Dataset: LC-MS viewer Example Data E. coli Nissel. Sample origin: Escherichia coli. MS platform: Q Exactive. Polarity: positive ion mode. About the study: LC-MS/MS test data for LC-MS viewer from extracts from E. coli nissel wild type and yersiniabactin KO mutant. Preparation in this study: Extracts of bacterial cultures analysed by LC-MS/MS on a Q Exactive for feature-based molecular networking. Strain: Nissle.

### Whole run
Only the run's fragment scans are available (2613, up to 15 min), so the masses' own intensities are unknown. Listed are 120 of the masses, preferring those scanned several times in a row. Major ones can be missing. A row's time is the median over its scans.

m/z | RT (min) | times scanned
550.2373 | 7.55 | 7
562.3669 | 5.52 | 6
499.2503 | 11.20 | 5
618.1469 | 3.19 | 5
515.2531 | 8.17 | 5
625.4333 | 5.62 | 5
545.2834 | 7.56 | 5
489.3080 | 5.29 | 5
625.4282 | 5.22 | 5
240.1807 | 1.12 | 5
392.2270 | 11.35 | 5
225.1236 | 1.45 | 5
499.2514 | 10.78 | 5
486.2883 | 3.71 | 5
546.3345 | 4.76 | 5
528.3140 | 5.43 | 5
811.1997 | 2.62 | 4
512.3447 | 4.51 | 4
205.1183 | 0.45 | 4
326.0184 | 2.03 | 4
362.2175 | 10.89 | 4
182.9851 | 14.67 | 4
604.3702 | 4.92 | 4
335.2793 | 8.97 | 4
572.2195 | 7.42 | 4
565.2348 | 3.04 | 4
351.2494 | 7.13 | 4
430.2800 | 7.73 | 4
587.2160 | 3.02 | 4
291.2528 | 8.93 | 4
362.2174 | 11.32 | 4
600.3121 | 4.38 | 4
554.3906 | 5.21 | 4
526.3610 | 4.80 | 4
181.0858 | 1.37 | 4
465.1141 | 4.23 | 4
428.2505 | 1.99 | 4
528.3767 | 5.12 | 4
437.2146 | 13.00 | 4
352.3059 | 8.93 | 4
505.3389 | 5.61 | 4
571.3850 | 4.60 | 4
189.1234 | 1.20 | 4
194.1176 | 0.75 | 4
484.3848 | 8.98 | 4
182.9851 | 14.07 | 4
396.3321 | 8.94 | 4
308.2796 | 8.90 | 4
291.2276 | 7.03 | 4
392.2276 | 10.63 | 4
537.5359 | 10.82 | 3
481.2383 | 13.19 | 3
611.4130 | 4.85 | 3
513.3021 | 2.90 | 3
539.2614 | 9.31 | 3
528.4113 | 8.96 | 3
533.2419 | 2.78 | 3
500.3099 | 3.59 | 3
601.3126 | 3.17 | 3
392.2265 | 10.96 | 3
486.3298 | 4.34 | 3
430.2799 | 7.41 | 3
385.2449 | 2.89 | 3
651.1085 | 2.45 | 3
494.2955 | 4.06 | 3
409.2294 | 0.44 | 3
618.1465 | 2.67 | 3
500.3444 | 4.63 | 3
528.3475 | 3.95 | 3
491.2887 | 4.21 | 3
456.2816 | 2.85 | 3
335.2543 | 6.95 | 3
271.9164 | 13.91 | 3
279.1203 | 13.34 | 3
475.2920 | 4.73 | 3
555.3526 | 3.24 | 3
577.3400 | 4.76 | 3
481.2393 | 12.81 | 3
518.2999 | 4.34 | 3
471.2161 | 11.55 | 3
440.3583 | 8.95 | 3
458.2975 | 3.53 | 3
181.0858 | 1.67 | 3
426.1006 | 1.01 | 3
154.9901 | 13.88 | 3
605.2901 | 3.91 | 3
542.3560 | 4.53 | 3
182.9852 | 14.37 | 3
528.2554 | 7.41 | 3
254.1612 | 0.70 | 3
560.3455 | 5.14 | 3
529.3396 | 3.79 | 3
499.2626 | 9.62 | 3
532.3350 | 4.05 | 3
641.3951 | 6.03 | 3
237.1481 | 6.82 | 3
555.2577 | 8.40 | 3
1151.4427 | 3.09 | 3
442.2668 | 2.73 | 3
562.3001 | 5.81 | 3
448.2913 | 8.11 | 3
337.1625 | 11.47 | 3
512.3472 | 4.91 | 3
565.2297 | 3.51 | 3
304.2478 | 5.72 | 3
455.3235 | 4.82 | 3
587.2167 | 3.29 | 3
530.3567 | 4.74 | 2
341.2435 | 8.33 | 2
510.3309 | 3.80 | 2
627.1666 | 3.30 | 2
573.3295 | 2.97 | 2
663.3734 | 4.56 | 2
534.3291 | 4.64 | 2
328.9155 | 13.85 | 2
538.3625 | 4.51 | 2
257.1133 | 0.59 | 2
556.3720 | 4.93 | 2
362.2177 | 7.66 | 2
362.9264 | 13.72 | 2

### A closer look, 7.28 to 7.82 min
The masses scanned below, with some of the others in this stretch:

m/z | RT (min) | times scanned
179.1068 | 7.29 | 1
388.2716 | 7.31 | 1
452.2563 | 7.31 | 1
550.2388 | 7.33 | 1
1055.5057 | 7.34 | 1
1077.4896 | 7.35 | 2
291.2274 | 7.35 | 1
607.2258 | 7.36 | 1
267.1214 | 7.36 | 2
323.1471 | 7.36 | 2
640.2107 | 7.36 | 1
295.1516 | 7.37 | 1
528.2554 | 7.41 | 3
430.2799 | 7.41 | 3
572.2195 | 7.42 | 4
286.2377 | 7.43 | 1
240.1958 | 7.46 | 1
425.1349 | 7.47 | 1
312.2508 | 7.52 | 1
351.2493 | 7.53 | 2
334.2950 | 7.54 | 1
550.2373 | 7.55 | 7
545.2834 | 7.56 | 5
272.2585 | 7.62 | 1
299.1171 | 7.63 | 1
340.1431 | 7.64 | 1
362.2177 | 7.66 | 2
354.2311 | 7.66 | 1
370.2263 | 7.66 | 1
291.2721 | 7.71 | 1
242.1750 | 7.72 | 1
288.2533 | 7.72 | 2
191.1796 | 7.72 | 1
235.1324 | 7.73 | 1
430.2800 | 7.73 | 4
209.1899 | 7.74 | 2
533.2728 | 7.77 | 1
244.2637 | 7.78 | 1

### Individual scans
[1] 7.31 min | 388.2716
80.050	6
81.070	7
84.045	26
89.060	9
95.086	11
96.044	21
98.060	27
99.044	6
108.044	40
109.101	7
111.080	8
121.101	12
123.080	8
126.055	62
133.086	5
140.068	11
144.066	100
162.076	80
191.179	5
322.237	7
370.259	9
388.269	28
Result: Small ions: 162.076 C6H12NO4+, 144.066 C6H10NO3+, 133.086 C6H13O3+, 126.055 C6H8NO2+, 123.080 C8H11O+, 121.101 C9H13+, 111.080 C7H11O+, 109.101 C8H13+, 108.044 C6H6NO+, 99.044 C5H7O2+, 98.060 C5H8NO+, 96.044 C5H6NO+, 95.086 C7H11+, 89.060 C4H9O2+, 84.045 C4H6NO+, 81.070 C6H9+, 80.050 C5H6N+.

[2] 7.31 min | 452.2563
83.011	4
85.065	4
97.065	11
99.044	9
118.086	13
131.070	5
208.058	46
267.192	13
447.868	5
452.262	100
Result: Small ions: 118.086 C5H12NO2+, 99.044 C5H7O2+, 97.065 C6H9O+, 85.065 C5H9O+.

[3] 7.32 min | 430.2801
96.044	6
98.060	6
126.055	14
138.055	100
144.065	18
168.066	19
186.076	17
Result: Ion formula C22H40NO7+; adduct and structure open. (p = 0.99). Likely class: Organooxygen compounds.
Annotated peaks: 186.076 C8H12NO4+ | 168.066 C8H10NO3+ | 144.065 C6H10NO3+ | 138.055 C7H8NO2+ | 126.055 C6H8NO2+ | 98.060 C5H8NO+ | 96.044 C5H6NO+

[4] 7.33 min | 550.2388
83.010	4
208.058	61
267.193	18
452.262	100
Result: Likely formula C22H42NO11P ([M+Na]+, ion C22H42NNaO11P+). This ion alone may not settle the call. (p = 0.70).
Annotated peaks: 452.262 C22H39NNaO7+ (H3PO4 lost) | 267.193 C14H28NaO3+ | 208.058 C8H11NNaO4+ | 83.010 C2H4NaO2+

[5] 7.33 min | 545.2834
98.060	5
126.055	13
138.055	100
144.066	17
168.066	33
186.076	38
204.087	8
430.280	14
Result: Likely formula C22H42NO11P ([M+NH4]+, ion C22H46N2O11P+). (p = 0.75).
Annotated peaks: 204.087 C8H14NO5+ | 186.076 C8H12NO4+ | 168.066 C8H10NO3+ | 144.066 C6H10NO3+ | 138.055 C7H8NO2+ | 126.055 C6H8NO2+ | 98.060 C5H8NO+
Structure candidates for C22H42NO11P [M+NH4]+, most likely first: CCCCCCCCCCCC(O)CC(=O)OC1C(O)C(CO)OC(OP(=O)(O)O)C1NC(C)=O: 0.28 | none of these: 0.72

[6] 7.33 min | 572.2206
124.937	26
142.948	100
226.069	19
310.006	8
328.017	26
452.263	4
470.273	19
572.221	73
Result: Candidate ion formulas, none certain: C23H44NO9P2S+ 0.08.

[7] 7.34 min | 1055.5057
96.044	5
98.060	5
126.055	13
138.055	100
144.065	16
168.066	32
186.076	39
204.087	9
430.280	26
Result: Best ion formula, uncertain: C44H85N2O22P2+. This ion alone may not settle the call. (p = 0.71).
Annotated peaks: 204.087 C8H14NO5+ | 186.076 C8H12NO4+ | 168.066 C8H10NO3+ | 144.065 C6H10NO3+ | 138.055 C7H8NO2+ | 126.055 C6H8NO2+ | 98.060 C5H8NO+ | 96.044 C5H6NO+

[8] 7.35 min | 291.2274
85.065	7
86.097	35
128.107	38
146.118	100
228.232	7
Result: Ion formula C14H31N2O4+; adduct and structure open. (p = 1.00).
Annotated peaks: 146.118 C7H16NO2+ | 128.107 C7H14NO+ | 86.097 C5H12N+ | 85.065 C5H9O+

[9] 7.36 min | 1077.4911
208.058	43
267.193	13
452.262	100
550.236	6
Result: Elutes with scan 4, and the two masses fit one molecule, C22H42NO11P, as [M+Na]+ there and [2M+Na]+ here. The ion is then C44H84N2NaO22P2+.
Annotated peaks: 267.193 C14H28NaO3+ | 208.058 C8H11NNaO4+

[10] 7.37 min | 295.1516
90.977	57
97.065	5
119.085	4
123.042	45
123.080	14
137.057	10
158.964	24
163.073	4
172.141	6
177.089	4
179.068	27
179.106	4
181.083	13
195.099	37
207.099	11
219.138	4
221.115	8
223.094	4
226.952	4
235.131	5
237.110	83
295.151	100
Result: Best ion formula, uncertain: C14H24NaO5+. (p = 0.58).
Annotated peaks: 295.151 C14H24NaO5+ precursor | 237.110 C11H18NaO4+ (C3H6O lost) | 235.131 C12H20NaO3+ (C2H4O2 lost) | 223.094 C10H16NaO4+ (C4H8O lost) | 221.115 C11H18NaO3+ (C3H6O2 lost) | 219.138 C14H19O2+ | 207.099 C10H16NaO3+ (C4H8O2 lost) | 195.099 C9H16NaO3+ | 181.083 C8H14NaO3+ | 179.106 C11H15O2+ | 179.068 C8H12NaO3+ | 177.089 C9H14NaO2+ | 163.073 C8H12NaO2+ | 137.057 C6H10NaO2+ | 123.080 C8H11O+ | 123.042 C5H8NaO2+ | 119.085 C9H11+ | 97.065 C6H9O+

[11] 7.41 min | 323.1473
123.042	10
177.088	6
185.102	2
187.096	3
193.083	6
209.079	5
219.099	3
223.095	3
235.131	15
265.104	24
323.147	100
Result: Likely formula C15H24O6 ([M+Na]+, ion C15H24NaO6+). (p = 0.96).
Annotated peaks: 323.147 C15H24NaO6+ precursor | 265.104 C12H18NaO5+ (C3H6O lost) | 235.131 C12H20NaO3+ (C3H4O3 lost) | 219.099 C11H16NaO3+ | 209.079 C9H14NaO4+ | 193.083 C9H14NaO3+ | 177.088 C9H14NaO2+ | 123.042 C5H8NaO2+

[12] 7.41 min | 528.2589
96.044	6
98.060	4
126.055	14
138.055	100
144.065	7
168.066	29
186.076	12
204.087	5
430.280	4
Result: Comes out with scan 4, and together they fit one molecule, C22H42NO11P, as [M+Na]+ there and [M+H]+ here. That would make the ion C22H43NO11P+.
Annotated peaks: 430.280 C22H40NO7+ (H3PO4 lost) | 204.087 C8H14NO5+ | 186.076 C8H12NO4+ | 168.066 C8H10NO3+ | 144.065 C6H10NO3+ | 138.055 C7H8NO2+ | 126.055 C6H8NO2+ | 98.060 C5H8NO+ | 96.044 C5H6NO+

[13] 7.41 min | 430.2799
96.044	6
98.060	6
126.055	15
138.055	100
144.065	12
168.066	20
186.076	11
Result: Ion formula C22H40NO7+; adduct and structure open. (p = 0.99). Likely class: Organooxygen compounds.
Annotated peaks: 186.076 C8H12NO4+ | 168.066 C8H10NO3+ | 144.065 C6H10NO3+ | 138.055 C7H8NO2+ | 126.055 C6H8NO2+ | 98.060 C5H8NO+ | 96.044 C5H6NO+
Structure candidates for C22H41NO8 [M+H-H2O]+, most likely first: CCCCCCCCCCCC(O)CC(=O)OC1C(O)C(CO)OC(O)C1NC(C)=O: 0.09 | none of these: 0.91

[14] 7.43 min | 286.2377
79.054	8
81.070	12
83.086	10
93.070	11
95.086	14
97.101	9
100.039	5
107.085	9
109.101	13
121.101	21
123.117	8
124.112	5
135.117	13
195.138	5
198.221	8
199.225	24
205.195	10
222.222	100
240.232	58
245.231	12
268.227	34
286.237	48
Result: Likely formula C16H31NO3 ([M+H]+, ion C16H32NO3+). (p = 0.91).
Annotated peaks: 286.237 C16H32NO3+ precursor | 268.227 C16H30NO2+ (H2O lost) | 240.232 C15H30NO+ (CH2O2 lost) | 222.222 C15H28N+ (CH2O2 + H2O lost) | 205.195 C15H25+ | 198.221 C13H28N+ (C3H4O3 lost) | 135.117 C10H15+ | 124.112 C8H14N+ | 123.117 C9H15+ | 121.101 C9H13+ | 109.101 C8H13+ | 107.085 C8H11+ | 100.039 C4H6NO2+ | 97.101 C7H13+ | 95.086 C7H11+ | 93.070 C7H9+ | 83.086 C6H11+ | 81.070 C6H9+ | 79.054 C6H7+

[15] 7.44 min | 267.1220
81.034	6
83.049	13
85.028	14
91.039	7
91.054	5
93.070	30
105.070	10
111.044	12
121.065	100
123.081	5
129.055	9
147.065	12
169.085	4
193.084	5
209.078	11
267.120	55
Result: Neutral losses: C6H10O4 to 121.065, C6H10O5 to 105.070. Small ions: 147.065 C6H11O4+, 129.055 C6H9O3+, 123.081 C8H11O+, 121.065 C8H9O+, 111.044 C6H7O2+, 105.070 C8H9+, 93.070 C7H9+, 91.039 C3H7O3+, 85.028 C4H5O2+, 83.049 C5H7O+, 81.034 C5H5O+. Candidate ion formulas, none certain: C14H19O5+ 0.27.

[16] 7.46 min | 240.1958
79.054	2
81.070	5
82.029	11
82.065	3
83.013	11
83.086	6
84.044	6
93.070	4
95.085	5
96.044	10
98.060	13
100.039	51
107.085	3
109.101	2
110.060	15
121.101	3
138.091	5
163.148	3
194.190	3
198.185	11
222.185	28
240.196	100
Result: Ion formula C14H26NO2+; adduct and structure open. (p = 0.99).
Annotated peaks: 240.196 C14H26NO2+ precursor | 222.185 C14H24NO+ (H2O lost) | 198.185 C12H24NO+ (C2H2O lost) | 194.190 C13H24N+ (CH2O2 lost) | 163.148 C12H19+ (C2H7NO2 lost) | 138.091 C8H12NO+ | 121.101 C9H13+ | 110.060 C6H8NO+ | 109.101 C8H13+ | 107.085 C8H11+ | 100.039 C4H6NO2+ | 98.060 C5H8NO+ | 96.044 C5H6NO+ | 95.085 C7H11+ | 93.070 C7H9+ | 84.044 C4H6NO+ | 83.086 C6H11+ | 83.013 C4H3O2+ | 82.065 C5H8N+ | 82.029 C4H4NO+ | 81.070 C6H9+ | 79.054 C6H7+

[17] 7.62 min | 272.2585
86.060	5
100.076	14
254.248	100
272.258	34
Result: Likely formula C16H33NO2 ([M+H]+, ion C16H34NO2+). (p = 0.80).
Annotated peaks: 272.258 C16H34NO2+ precursor | 254.248 C16H32NO+ (H2O lost) | 100.076 C5H10NO+ | 86.060 C4H8NO+
Structure candidates for C16H33NO2 [M+H]+, most likely first: CCCCCCCCCCCCN1CCOC(O)C1 (in silico): 0.11 | none of these: 0.89

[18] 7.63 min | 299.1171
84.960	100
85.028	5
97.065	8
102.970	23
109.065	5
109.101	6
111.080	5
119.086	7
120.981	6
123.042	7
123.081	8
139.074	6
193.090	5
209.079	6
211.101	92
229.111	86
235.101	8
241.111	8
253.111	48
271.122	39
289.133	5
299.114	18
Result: Neutral losses: CO to 271.122, CH2O2 to 253.111. Small ions: 123.081 C8H11O+, 119.086 C9H11+, 109.101 C8H13+, 109.065 C7H9O+, 97.065 C6H9O+, 85.028 C4H5O2+.

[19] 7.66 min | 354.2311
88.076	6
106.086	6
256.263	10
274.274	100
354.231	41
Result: Likely formula C16H35NO5S ([M+H]+, ion C16H36NO5S+). (p = 0.85). Likely class: Organic sulfuric acids and derivatives.
Annotated peaks: 354.231 C16H36NO5S+ precursor | 274.274 C16H36NO2+ (SO3 lost) | 256.263 C16H34NO+ (H2O4S lost) | 106.086 C4H12NO2+ | 88.076 C4H10NO+
Structure candidates for C16H35NO5S [M+H]+, most likely first: CCCCCCCCCCCCN(CCO)CCOS(=O)(=O)O (in silico): 0.14 | none of these: 0.86

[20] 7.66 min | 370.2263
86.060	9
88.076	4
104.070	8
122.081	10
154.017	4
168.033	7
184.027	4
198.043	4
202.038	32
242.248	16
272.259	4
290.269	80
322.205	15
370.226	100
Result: Likely formula C16H35NO6S ([M+H]+, ion C16H36NO6S+). (p = 0.90). Likely class: Organic sulfuric acids and derivatives.
Annotated peaks: 370.226 C16H36NO6S+ precursor | 322.205 C15H32NO4S+ (CH4O2 lost) | 290.269 C16H36NO3+ (SO3 lost) | 272.259 C16H34NO2+ (H2O4S lost) | 242.248 C15H32NO+ | 202.038 C4H12NO6S+ | 198.043 C5H12NO5S+ | 184.027 C4H10NO5S+ | 168.033 C4H10NO4S+ | 154.017 C3H8NO4S+ | 122.081 C4H12NO3+ | 104.070 C4H10NO2+ | 88.076 C4H10NO+ | 86.060 C4H8NO+
Structure candidates for C16H35NO6S [M+H]+, most likely first: CCCCCCCCCCCC[N+]([O-])(CCO)CCOS(=O)(=O)O (in silico): 0.22 | none of these: 0.78

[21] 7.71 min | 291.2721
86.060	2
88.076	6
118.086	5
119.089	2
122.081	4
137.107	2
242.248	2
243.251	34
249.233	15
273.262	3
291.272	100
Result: Small ions: 88.076 C4H10NO+.

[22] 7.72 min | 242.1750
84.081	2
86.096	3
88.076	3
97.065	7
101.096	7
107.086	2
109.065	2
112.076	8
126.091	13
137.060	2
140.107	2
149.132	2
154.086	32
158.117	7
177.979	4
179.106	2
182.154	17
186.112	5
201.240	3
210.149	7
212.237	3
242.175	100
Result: Ion formula C13H24NO3+; adduct and structure open. (p = 0.99).
Annotated peaks: 242.175 C13H24NO3+ precursor | 210.149 C12H20NO2+ (CH4O lost) | 186.112 C9H16NO3+ (C4H8 lost) | 182.154 C11H20NO+ (C2H4O2 lost) | 158.117 C8H16NO2+ (C5H8O lost) | 154.086 C8H12NO2+ (C5H12O lost) | 149.132 C11H17+ (C2H7NO3 lost) | 140.107 C8H14NO+ | 126.091 C7H12NO+ | 112.076 C6H10NO+ | 109.065 C7H9O+ | 107.086 C8H11+ | 101.096 C6H13O+ | 97.065 C6H9O+ | 88.076 C4H10NO+ | 86.096 C5H12N+ | 84.081 C5H10N+

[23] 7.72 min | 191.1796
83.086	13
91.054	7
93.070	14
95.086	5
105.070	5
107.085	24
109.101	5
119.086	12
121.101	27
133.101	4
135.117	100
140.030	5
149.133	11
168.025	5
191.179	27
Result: Ion formula C14H23+; adduct and structure open. (p = 1.00).
Annotated peaks: 191.179 C14H23+ precursor | 149.133 C11H17+ (C3H6 lost) | 135.117 C10H15+ (C4H8 lost) | 133.101 C10H13+ (C4H10 lost) | 121.101 C9H13+ (C5H10 lost) | 119.086 C9H11+ (C5H12 lost) | 109.101 C8H13+ (C6H10 lost) | 107.085 C8H11+ (C6H12 lost) | 105.070 C8H9+ (C6H14 lost) | 95.086 C7H11+ (C7H12 lost) | 93.070 C7H9+ (C7H14 lost) | 91.054 C7H7+ | 83.086 C6H11+

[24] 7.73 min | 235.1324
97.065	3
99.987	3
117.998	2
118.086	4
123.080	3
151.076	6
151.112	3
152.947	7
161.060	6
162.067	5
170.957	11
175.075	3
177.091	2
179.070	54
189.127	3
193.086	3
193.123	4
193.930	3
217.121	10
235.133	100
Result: Ion formula C14H19O3+; adduct and structure open. (p = 1.00).
Annotated peaks: 235.133 C14H19O3+ precursor | 217.121 C14H17O2+ (H2O lost) | 193.123 C12H17O2+ (C2H2O lost) | 193.086 C11H13O3+ (C3H6 lost) | 189.127 C13H17O+ (CH2O2 lost) | 179.070 C10H11O3+ (C4H8 lost) | 177.091 C11H13O2+ (C3H6O lost) | 175.075 C11H11O2+ (C3H8O lost) | 161.060 C10H9O2+ (C4H10O lost) | 151.112 C10H15O+ (C4H4O2 lost) | 151.076 C9H11O2+ (C5H8O lost) | 123.080 C8H11O+ | 97.065 C6H9O+

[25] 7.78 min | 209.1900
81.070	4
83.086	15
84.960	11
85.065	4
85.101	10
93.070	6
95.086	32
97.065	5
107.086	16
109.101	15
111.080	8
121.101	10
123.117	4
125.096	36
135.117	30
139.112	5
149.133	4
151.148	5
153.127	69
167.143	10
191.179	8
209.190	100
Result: Ion formula C14H25O+; adduct and structure open. (p = 1.00).
Annotated peaks: 209.190 C14H25O+ precursor | 191.179 C14H23+ (H2O lost) | 167.143 C11H19O+ (C3H6 lost) | 153.127 C10H17O+ (C4H8 lost) | 151.148 C11H19+ (C3H6O lost) | 149.133 C11H17+ (C3H8O lost) | 139.112 C9H15O+ (C5H10 lost) | 135.117 C10H15+ (C4H10O lost) | 125.096 C8H13O+ (C6H12 lost) | 123.117 C9H15+ (C5H10O lost) | 121.101 C9H13+ (C5H12O lost) | 111.080 C7H11O+ (C7H14 lost) | 109.101 C8H13+ | 107.086 C8H11+ | 97.065 C6H9O+ | 95.086 C7H11+ | 93.070 C7H9+ | 85.101 C6H13+ | 85.065 C5H9O+ | 83.086 C6H11+ | 81.070 C6H9+

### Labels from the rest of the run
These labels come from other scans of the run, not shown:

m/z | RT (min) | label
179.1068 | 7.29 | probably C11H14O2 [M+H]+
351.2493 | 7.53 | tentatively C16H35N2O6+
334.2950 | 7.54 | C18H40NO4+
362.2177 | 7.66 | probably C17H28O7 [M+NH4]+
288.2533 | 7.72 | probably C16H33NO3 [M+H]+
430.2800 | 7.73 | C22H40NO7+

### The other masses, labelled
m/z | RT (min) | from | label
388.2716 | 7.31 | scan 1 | unknown
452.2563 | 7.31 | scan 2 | unknown
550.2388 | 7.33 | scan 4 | probably C22H42NO11P [M+Na]+
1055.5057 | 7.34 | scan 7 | tentatively C44H85N2O22P2+
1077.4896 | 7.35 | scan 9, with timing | probably [2M+Na]+ of the molecule that gives 550.2388 (C22H42NO11P)
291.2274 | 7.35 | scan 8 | C14H31N2O4+
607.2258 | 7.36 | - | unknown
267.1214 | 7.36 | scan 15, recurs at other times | unknown (perhaps background, or a peak's tail)
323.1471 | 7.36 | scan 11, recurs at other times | probably C15H24O6 [M+Na]+ (perhaps background, or a peak's tail)
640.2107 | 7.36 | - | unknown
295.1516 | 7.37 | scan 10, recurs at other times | tentatively C14H24NaO5+ (perhaps background, or a peak's tail)
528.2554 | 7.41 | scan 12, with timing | probably [M+H]+ of the molecule that gives 550.2388 (C22H42NO11P)
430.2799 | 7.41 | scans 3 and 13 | C22H40NO7+
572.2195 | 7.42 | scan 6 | unknown
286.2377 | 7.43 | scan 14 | probably C16H31NO3 [M+H]+
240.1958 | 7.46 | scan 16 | C14H26NO2+
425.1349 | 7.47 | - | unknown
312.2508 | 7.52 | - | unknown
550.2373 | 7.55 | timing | probably [M+Na]+ of the molecule that gives 545.2834 (C22H42NO11P)
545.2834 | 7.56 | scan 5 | probably C22H42NO11P [M+NH4]+
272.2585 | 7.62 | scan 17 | probably C16H33NO2 [M+H]+
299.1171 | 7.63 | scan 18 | unknown
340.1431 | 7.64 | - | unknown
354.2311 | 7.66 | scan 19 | probably C16H35NO5S [M+H]+
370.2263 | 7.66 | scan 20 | probably C16H35NO6S [M+H]+
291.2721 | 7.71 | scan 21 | unknown
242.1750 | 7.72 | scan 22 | C13H24NO3+
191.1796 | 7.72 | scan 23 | C14H23+
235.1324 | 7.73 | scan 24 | C14H19O3+
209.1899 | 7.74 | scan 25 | C14H25O+
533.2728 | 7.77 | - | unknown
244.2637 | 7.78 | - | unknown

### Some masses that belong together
- At 7.33 min, 3 masses probably come from one molecule, C22H42NO11P: 550.2388 [M+Na]+, 528.2554 [M+H]+ and 1077.4896 [2M+Na]+.
- At 7.56 min, 2 masses probably come from one molecule, C22H42NO11P: 545.2834 [M+NH4]+ and 550.2373 [M+Na]+.